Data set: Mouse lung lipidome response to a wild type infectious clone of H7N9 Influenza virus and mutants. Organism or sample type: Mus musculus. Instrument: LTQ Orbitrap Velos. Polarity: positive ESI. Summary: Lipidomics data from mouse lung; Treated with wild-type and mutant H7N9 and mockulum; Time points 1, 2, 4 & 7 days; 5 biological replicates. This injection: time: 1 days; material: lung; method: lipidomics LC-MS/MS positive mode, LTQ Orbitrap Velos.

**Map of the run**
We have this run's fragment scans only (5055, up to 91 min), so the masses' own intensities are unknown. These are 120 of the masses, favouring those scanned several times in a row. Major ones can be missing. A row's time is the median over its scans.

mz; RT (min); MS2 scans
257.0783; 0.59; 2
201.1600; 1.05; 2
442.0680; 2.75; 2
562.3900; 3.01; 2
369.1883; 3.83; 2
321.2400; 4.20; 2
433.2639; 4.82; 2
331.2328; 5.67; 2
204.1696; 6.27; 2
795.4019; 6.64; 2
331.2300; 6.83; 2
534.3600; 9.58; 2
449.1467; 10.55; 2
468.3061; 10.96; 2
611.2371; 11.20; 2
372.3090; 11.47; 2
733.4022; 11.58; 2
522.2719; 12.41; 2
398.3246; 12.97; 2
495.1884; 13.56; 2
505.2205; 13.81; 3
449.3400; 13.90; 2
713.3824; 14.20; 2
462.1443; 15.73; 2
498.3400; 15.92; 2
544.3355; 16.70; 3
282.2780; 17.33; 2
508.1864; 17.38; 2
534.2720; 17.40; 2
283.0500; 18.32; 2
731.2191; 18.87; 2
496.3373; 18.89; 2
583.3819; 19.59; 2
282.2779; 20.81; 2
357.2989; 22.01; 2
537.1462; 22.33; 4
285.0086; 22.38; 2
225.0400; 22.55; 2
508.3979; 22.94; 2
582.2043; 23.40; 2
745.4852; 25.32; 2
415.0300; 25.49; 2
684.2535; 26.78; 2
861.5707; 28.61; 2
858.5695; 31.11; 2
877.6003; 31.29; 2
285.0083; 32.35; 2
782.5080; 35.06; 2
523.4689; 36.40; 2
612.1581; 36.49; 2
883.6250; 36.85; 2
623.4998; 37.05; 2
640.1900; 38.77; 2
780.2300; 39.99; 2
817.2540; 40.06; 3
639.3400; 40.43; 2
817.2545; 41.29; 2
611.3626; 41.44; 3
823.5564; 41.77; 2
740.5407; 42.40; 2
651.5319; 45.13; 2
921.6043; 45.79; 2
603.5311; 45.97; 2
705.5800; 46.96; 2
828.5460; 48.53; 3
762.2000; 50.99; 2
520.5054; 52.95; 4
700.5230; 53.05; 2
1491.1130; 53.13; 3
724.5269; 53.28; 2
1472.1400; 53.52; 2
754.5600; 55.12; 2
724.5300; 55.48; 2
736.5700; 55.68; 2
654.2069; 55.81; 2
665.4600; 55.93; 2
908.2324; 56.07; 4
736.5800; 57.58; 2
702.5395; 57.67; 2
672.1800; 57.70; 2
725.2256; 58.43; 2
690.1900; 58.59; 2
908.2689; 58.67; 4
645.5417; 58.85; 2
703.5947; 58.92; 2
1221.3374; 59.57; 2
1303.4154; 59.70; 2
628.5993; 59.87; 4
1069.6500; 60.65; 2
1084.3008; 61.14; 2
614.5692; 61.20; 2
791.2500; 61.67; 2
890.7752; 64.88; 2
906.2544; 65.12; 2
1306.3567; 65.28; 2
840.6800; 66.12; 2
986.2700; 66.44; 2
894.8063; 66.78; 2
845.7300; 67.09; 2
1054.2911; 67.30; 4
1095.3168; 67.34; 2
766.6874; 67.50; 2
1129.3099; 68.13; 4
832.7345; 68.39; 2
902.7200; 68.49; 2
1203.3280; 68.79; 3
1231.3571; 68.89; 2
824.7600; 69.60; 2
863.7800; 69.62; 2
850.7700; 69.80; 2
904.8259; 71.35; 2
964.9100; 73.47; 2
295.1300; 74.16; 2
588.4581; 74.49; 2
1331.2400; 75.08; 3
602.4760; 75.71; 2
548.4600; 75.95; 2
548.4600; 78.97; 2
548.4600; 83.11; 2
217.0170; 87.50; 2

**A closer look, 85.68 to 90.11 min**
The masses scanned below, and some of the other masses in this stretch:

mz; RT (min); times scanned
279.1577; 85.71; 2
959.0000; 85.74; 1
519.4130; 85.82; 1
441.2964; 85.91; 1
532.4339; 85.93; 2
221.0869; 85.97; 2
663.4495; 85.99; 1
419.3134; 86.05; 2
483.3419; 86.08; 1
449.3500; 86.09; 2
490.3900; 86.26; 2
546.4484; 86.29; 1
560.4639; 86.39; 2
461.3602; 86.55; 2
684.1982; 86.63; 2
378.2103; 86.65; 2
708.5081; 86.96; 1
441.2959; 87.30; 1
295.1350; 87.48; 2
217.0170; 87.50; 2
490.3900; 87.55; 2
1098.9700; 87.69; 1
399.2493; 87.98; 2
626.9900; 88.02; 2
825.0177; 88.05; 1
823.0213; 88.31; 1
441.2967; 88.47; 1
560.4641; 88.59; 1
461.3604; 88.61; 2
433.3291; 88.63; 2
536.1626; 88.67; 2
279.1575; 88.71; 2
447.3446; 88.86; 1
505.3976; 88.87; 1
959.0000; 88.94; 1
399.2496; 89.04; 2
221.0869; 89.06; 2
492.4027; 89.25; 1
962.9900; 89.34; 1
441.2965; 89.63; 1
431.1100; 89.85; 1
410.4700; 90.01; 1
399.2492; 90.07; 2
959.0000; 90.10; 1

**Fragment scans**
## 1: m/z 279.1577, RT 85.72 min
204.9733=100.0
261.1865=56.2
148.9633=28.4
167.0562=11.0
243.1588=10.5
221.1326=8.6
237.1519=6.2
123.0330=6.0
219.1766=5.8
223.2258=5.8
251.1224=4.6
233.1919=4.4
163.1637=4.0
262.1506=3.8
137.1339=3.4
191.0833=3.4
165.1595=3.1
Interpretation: The ion is C16H23O4+. This scan alone may not settle the call. Some main peaks are unassigned, so the spectrum may be mixed.

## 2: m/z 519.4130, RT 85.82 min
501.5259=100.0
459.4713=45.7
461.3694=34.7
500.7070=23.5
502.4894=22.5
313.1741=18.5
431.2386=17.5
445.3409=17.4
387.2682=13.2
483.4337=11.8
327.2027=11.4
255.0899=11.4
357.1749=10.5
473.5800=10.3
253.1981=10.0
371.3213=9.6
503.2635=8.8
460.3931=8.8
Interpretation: Best ion formula, uncertain: C31H55N2O4+. This scan alone may not settle the call. Some main peaks are unassigned, so the spectrum may be mixed.

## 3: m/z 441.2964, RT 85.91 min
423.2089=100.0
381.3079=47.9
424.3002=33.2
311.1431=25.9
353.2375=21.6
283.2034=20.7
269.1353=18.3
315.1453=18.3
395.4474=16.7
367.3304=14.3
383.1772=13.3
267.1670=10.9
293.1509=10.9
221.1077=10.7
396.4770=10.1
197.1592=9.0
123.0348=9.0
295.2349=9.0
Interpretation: Best ion formula, uncertain: C26H42NaO4+. Another ion of the same compound would help confirm this. Some main peaks are unassigned, so the spectrum may be mixed.

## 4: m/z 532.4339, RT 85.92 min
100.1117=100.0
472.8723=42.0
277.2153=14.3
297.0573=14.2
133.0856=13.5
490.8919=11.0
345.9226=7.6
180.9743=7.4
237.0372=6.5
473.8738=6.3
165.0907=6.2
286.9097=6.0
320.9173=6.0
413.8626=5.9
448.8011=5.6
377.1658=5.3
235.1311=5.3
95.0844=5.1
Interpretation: Best ion formula, uncertain: C33H58NO4+. This scan alone may not settle the call. Estimated probability 0.72.
Peak assignments: m/z 95.0844 C7H11+; m/z 100.1117 C6H14N+; m/z 165.0907 C10H13O2+; m/z 235.1311 C14H19O3+; m/z 277.2153 C18H29O2+

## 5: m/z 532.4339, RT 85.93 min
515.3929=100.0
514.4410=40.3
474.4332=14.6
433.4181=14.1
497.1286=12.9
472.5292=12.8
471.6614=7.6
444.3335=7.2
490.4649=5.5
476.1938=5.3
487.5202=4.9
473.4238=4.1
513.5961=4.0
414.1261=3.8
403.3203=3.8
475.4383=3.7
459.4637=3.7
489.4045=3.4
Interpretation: Best ion formula, uncertain: C33H58NO4+. This scan alone may not settle the call.

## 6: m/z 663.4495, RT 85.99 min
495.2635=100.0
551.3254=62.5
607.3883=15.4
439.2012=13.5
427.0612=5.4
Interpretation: Likely Tris(2,4-di-tert-butylphenyl)phosphate, CC(C)(C)c1ccc(OP(=O)(Oc2ccc(C(C)(C)C)cc2C(C)(C)C)Oc2ccc(C(C)(C)C)cc2C(C)(C)C)c(C(C)(C)C)c1 (C42H63O4P, [M+H]+). Estimated probability 0.80. Class: Organic phosphoric acids and derivatives.
Structure candidates for C42H63O4P [M+H]+, most likely first: Tris(2,4-di-tert-butylphenyl)phosphate, CC(C)(C)c1ccc(OP(=O)(Oc2ccc(C(C)(C)C)cc2C(C)(C)C)Oc2ccc(C(C)(C)C)cc2C(C)(C)C)c(C(C)(C)C)c1, p=0.80; tris(3,5-ditert-butylphenyl) phosphate, CC(C)(C)c1cc(OP(=O)(Oc2cc(C(C)(C)C)cc(C(C)(C)C)c2)Oc2cc(C(C)(C)C)cc(C(C)(C)C)c2)cc(C(C)(C)C)c1, p=0.04; none of these, p=0.16
Peak assignments: m/z 439.2012 C26H32O4P+; m/z 495.2635 C30H40O4P+; m/z 551.3254 C34H48O4P+; m/z 607.3883 C38H56O4P+ (C4H8 lost)

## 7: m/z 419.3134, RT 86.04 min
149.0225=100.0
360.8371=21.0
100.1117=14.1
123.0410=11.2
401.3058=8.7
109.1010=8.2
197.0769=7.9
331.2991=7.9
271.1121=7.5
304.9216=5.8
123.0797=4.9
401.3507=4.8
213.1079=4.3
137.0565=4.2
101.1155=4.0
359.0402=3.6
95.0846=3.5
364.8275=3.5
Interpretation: Tentatively Diisononyl phthalate, CC(C)CCCCCCOC(=O)c1ccccc1C(=O)OCCCCCCC(C)C or a related isomer (C26H42O4, [M+H]+). Estimated probability 0.55.
Structure candidates for C26H42O4 [M+H]+, most likely first: Diisononyl phthalate, CC(C)CCCCCCOC(=O)c1ccccc1C(=O)OCCCCCCC(C)C, p=0.49; none of these, p=0.51
Peak assignments: m/z 109.1010 C8H13+; m/z 123.0797 C8H11O+; m/z 149.0225 C8H5O3+; m/z 331.2991 C23H39O+ (C3H4O3 lost)

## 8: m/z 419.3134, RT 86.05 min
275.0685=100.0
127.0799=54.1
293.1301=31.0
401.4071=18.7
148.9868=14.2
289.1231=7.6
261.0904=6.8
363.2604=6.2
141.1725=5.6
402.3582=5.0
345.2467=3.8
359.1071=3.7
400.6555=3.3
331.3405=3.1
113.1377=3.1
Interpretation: Best ion formula, uncertain: C26H43O4+. This scan alone may not settle the call. Some main peaks are unassigned, so the spectrum may be mixed.

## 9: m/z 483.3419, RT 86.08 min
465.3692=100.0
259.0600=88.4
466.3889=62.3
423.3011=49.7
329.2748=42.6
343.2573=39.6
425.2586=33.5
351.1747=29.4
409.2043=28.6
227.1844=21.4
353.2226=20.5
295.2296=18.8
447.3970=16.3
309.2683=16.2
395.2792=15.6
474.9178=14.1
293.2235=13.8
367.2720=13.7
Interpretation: Best ion formula, uncertain: C29H48NaO4+. Another ion of the same compound would help confirm this.

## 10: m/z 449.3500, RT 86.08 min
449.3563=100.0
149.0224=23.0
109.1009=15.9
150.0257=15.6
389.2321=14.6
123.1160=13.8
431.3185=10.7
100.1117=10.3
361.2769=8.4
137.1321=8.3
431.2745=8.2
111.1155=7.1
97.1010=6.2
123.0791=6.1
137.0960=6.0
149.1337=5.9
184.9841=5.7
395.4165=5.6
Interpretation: By mass alone: 137.1321 C10H17+, 137.0960 C9H13O+, 123.1160 C9H15+, 111.1155 C8H15+, 109.1009 C8H13+, 100.1117 C6H14N+, 97.1010 C7H13+. No confident formula. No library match.

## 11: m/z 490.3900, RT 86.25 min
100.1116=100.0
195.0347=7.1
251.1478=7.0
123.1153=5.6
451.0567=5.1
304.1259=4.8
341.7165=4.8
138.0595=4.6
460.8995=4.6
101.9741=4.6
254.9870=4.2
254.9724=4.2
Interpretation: By mass alone: 100.1116 C6H14N+. Formula candidates: C27H56NO4S+, score 0.24. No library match.

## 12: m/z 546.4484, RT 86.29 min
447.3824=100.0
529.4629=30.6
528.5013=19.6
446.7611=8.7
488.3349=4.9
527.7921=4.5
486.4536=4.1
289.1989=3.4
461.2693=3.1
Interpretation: Best ion formula, uncertain: C34H60NO4+. This scan alone may not settle the call. Estimated probability 0.71.
Peak assignments: m/z 447.3824 C29H51O3+ (C5H9NO lost)

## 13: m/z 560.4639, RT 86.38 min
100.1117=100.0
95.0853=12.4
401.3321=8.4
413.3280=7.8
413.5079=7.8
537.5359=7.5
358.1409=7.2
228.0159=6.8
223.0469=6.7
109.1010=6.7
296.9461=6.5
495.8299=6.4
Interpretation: Best ion formula, uncertain: C35H62NO4+. This scan alone may not settle the call. Estimated probability 0.79.
Peak assignments: m/z 95.0853 C7H11+; m/z 100.1117 C6H14N+; m/z 109.1010 C8H13+

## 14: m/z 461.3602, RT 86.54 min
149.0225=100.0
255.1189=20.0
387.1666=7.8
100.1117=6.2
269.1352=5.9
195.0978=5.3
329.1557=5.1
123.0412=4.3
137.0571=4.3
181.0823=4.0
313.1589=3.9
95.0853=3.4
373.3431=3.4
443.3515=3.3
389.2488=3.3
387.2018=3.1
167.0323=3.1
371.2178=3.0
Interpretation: Likely formula C29H48O4 ([M+H]+, ion C29H49O4+). Estimated probability 0.87. Class: Benzene and substituted derivatives.
Structure candidates for C29H48O4 [M+H]+, most likely first: 1-O-decyl 2-O-undecyl benzene-1,2-dicarboxylate, CCCCCCCCCCCOC(=O)c1ccccc1C(=O)OCCCCCCCCCC, p=0.16; 2-henicosoxycarbonylbenzoic acid, CCCCCCCCCCCCCCCCCCCCCOC(=O)c1ccccc1C(=O)O, p=0.10; 2-O-heptan-2-yl 1-O-tetradecyl benzene-1,2-dicarboxylate, CCCCCCCCCCCCCCOC(=O)c1ccccc1C(=O)OC(C)CCCCC, p=0.03; none of these, p=0.71
Peak assignments: m/z 149.0225 C8H5O3+

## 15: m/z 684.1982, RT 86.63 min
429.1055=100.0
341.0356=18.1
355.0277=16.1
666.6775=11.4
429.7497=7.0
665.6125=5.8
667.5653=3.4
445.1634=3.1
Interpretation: Likely siloxane background ion. This scan alone may not settle the call. Estimated probability 0.93.

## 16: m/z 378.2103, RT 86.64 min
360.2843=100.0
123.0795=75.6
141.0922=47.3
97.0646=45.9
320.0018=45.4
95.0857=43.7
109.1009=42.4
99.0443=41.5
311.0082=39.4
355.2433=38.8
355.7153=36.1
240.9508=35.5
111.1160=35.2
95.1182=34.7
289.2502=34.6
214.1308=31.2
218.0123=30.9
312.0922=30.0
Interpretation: Best ion formula, uncertain: C17H32NO8+.

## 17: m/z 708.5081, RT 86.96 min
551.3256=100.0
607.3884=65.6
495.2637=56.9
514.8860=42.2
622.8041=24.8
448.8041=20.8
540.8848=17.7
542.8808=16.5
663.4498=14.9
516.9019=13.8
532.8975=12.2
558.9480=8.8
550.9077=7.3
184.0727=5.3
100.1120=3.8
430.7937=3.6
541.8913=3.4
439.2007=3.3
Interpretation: Mass differences fit C2H7N to 663.4498. Formula candidates: C44H71NO4P+, score 0.09. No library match.

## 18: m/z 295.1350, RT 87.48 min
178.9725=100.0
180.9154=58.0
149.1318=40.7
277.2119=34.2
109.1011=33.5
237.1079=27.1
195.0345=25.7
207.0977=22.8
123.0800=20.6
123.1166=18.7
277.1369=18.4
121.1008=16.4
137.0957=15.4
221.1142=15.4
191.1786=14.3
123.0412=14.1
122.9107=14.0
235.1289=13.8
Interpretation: Likely siloxane background ion. This scan alone may not settle the call. Estimated probability 0.93.

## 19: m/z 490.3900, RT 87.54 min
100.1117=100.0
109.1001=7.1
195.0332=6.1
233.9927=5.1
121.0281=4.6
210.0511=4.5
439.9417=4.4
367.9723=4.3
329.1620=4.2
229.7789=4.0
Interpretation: By mass alone: 109.1001 C8H13+, 100.1117 C6H14N+. Formula candidates: C27H56NO4S+, score 0.28. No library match.

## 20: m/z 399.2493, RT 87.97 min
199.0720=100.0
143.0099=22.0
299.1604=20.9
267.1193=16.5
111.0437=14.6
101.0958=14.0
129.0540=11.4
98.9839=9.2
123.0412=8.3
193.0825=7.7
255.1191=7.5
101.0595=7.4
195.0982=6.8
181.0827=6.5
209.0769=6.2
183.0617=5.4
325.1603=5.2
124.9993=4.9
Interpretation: Likely Tri(butoxyethyl)phosphate, CCCCOCCOP(=O)(OCCOCCCC)OCCOCCCC or a close isomer (C18H39O7P, [M+H]+). Estimated probability 0.86. Class: Organic phosphoric acids and derivatives.
Structure candidates for C18H39O7P [M+H]+, most likely first: Tri(butoxyethyl)phosphate, CCCCOCCOP(=O)(OCCOCCCC)OCCOCCCC, p=0.43; none of these, p=0.57
Peak assignments: m/z 98.9839 H4O4P+; m/z 101.0595 C5H9O2+; m/z 101.0958 C6H13O+; m/z 111.0437 C6H7O2+; m/z 124.9993 C2H6O4P+; m/z 129.0540 C6H9O3+; m/z 143.0099 C2H8O5P+; m/z 199.0720 C6H16O5P+; m/z 299.1604 C12H28O6P+

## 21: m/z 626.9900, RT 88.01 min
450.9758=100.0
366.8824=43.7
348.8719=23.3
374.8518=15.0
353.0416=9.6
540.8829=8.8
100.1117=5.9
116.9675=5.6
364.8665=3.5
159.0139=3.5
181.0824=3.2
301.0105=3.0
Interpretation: Likely inorganic or metal-containing ion. Estimated probability 0.80.

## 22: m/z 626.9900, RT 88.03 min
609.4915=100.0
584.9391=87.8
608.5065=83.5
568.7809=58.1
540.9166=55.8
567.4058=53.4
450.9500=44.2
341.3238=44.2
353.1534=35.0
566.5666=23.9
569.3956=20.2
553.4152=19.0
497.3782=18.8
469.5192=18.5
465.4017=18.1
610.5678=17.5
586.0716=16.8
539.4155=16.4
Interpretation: Likely inorganic or metal-containing ion. This scan alone may not settle the call. Estimated probability 0.78.

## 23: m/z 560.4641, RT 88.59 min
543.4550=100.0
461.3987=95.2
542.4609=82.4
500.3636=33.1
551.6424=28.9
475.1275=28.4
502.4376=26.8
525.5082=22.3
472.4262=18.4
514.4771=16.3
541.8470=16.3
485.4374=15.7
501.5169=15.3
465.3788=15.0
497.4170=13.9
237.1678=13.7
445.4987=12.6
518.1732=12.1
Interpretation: Best ion formula, uncertain: C35H62NO4+.

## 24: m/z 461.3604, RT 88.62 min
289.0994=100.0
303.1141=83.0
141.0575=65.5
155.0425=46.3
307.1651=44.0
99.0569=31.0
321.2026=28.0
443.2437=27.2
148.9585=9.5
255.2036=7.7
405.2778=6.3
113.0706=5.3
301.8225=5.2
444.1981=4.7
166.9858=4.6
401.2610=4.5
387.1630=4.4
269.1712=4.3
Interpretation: Best ion formula, uncertain: C29H49O4+. This scan alone may not settle the call. Some main peaks are unassigned, so the spectrum may be mixed.

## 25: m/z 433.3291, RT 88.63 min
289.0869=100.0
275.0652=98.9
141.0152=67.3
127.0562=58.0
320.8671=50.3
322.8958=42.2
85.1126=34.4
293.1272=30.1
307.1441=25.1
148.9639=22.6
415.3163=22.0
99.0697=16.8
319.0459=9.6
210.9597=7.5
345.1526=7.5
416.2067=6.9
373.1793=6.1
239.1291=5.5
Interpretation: Best ion formula, uncertain: C27H45O4+. This scan alone may not settle the call. Some main peaks are unassigned, so the spectrum may be mixed.

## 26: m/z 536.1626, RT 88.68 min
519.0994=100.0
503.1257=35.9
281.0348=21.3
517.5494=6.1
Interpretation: Likely siloxane background ion. This scan alone may not settle the call. Estimated probability 0.93.

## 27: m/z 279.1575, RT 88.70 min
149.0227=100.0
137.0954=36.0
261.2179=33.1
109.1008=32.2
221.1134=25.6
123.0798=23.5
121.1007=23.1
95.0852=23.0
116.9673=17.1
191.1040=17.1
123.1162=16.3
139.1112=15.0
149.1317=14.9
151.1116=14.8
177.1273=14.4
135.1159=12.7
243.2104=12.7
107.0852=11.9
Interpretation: Likely formula C16H22O4 ([M+H]+, ion C16H23O4+). Estimated probability 0.84. Class: Benzene and substituted derivatives.
Peak assignments: m/z 95.0852 C7H11+; m/z 107.0852 C8H11+; m/z 109.1008 C8H13+; m/z 121.1007 C9H13+; m/z 123.0798 C8H11O+; m/z 123.1162 C9H15+; m/z 135.1159 C10H15+; m/z 137.0954 C9H13O+; m/z 139.1112 C9H15O+; m/z 149.0227 C8H5O3+; m/z 149.1317 C11H17+; m/z 151.1116 C10H15O+; m/z 177.1273 C12H17O+

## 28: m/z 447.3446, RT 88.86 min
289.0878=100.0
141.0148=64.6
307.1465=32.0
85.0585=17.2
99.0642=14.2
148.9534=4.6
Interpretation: Best ion formula, uncertain: C28H47O4+. This scan alone may not settle the call. Some main peaks are unassigned, so the spectrum may be mixed.

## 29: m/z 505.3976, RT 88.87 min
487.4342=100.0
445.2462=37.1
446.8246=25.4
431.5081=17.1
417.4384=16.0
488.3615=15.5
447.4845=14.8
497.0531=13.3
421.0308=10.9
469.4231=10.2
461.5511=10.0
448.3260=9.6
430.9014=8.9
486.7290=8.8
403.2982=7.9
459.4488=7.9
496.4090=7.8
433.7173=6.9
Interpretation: Best ion formula, uncertain: C30H53N2O4+. This scan alone may not settle the call. Some main peaks are unassigned, so the spectrum may be mixed.

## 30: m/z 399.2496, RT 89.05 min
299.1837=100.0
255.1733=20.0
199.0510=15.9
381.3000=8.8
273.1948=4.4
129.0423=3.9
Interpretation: The ion is C18H40O7P+. This scan alone may not settle the call.

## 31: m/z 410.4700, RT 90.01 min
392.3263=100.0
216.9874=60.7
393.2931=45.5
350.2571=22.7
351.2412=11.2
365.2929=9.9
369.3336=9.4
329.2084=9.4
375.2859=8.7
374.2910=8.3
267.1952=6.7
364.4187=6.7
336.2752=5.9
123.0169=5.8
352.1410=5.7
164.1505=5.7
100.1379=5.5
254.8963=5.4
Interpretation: Best ion formula, uncertain: C28H60N+. Some main peaks are unassigned, so the spectrum may be mixed.

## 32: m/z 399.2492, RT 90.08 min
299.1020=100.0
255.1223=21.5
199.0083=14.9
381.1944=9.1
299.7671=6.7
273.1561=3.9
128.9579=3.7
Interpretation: The ion is C18H40O7P+. This scan alone may not settle the call. Some main peaks are unassigned, so the spectrum may be mixed.

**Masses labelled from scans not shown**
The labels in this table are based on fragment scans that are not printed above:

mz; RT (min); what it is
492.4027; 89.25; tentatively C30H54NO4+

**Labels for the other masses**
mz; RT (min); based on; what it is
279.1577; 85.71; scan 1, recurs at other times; probably C16H23O4+ (the spectrum may be mixed) (perhaps background, or a peak's tail)
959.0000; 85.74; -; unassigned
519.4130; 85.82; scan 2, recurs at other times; tentatively C31H55N2O4+ (the spectrum may be mixed) (perhaps background, or a peak's tail)
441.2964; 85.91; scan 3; tentatively C26H42NaO4+ (the spectrum may be mixed)
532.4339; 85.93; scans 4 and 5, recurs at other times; tentatively C33H58NO4+ (perhaps background, or a peak's tail)
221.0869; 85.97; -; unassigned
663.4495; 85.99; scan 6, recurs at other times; likely Tris(2,4-di-tert-butylphenyl)phosphate, C42H63O4P [M+H]+, usually a lab contaminant (perhaps background, or a peak's tail)
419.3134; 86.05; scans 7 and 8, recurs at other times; tentatively Diisononyl phthalate or an isomer, C26H42O4 [M+H]+, usually a lab contaminant (perhaps background, or a peak's tail)
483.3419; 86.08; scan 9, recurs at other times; tentatively C29H48NaO4+ (perhaps background, or a peak's tail)
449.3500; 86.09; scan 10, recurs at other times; unassigned (perhaps background, or a peak's tail)
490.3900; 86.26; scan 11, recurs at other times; unassigned (perhaps background, or a peak's tail)
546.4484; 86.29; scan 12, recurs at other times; tentatively C34H60NO4+ (perhaps background, or a peak's tail)
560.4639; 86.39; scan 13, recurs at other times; tentatively C35H62NO4+ (perhaps background, or a peak's tail)
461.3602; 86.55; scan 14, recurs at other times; probably C29H48O4 [M+H]+ (perhaps background, or a peak's tail)
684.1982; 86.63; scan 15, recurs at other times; probably a siloxane background ion (perhaps background, or a peak's tail)
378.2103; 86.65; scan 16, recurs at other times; tentatively C17H32NO8+ (perhaps background, or a peak's tail)
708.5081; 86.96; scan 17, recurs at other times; unassigned (perhaps background, or a peak's tail)
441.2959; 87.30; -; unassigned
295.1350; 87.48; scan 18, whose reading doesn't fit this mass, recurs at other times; unassigned (perhaps background, or a peak's tail)
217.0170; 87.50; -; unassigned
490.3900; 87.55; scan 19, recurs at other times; unassigned (perhaps background, or a peak's tail)
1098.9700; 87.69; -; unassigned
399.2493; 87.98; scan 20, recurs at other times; likely Tri(butoxyethyl)phosphate or an isomer, C18H39O7P [M+H]+, usually a lab contaminant (perhaps background, or a peak's tail)
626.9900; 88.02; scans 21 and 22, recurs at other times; probably an inorganic or metal-containing ion (perhaps background, or a peak's tail)
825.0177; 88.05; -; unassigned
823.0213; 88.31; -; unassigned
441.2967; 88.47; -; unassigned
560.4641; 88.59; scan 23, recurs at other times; tentatively C35H62NO4+ (perhaps background, or a peak's tail)
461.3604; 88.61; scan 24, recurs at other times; tentatively C29H49O4+ (the spectrum may be mixed) (perhaps background, or a peak's tail)
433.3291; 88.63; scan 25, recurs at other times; tentatively C27H45O4+ (the spectrum may be mixed) (perhaps background, or a peak's tail)
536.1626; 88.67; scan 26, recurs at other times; probably a siloxane background ion (perhaps background, or a peak's tail)
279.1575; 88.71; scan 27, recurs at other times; probably C16H22O4 [M+H]+ (perhaps background, or a peak's tail)
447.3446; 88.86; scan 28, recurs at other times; tentatively C28H47O4+ (the spectrum may be mixed) (perhaps background, or a peak's tail)
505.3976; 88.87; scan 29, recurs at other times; tentatively C30H53N2O4+ (the spectrum may be mixed) (perhaps background, or a peak's tail)
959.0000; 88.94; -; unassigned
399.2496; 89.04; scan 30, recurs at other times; probably C18H40O7P+ (perhaps background, or a peak's tail)
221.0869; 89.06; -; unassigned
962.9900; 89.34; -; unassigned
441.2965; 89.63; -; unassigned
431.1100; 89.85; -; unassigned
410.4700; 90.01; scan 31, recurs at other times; tentatively C28H60N+ (the spectrum may be mixed) (perhaps background, or a peak's tail)
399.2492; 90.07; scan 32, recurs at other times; probably C18H40O7P+ (the spectrum may be mixed) (perhaps background, or a peak's tail)
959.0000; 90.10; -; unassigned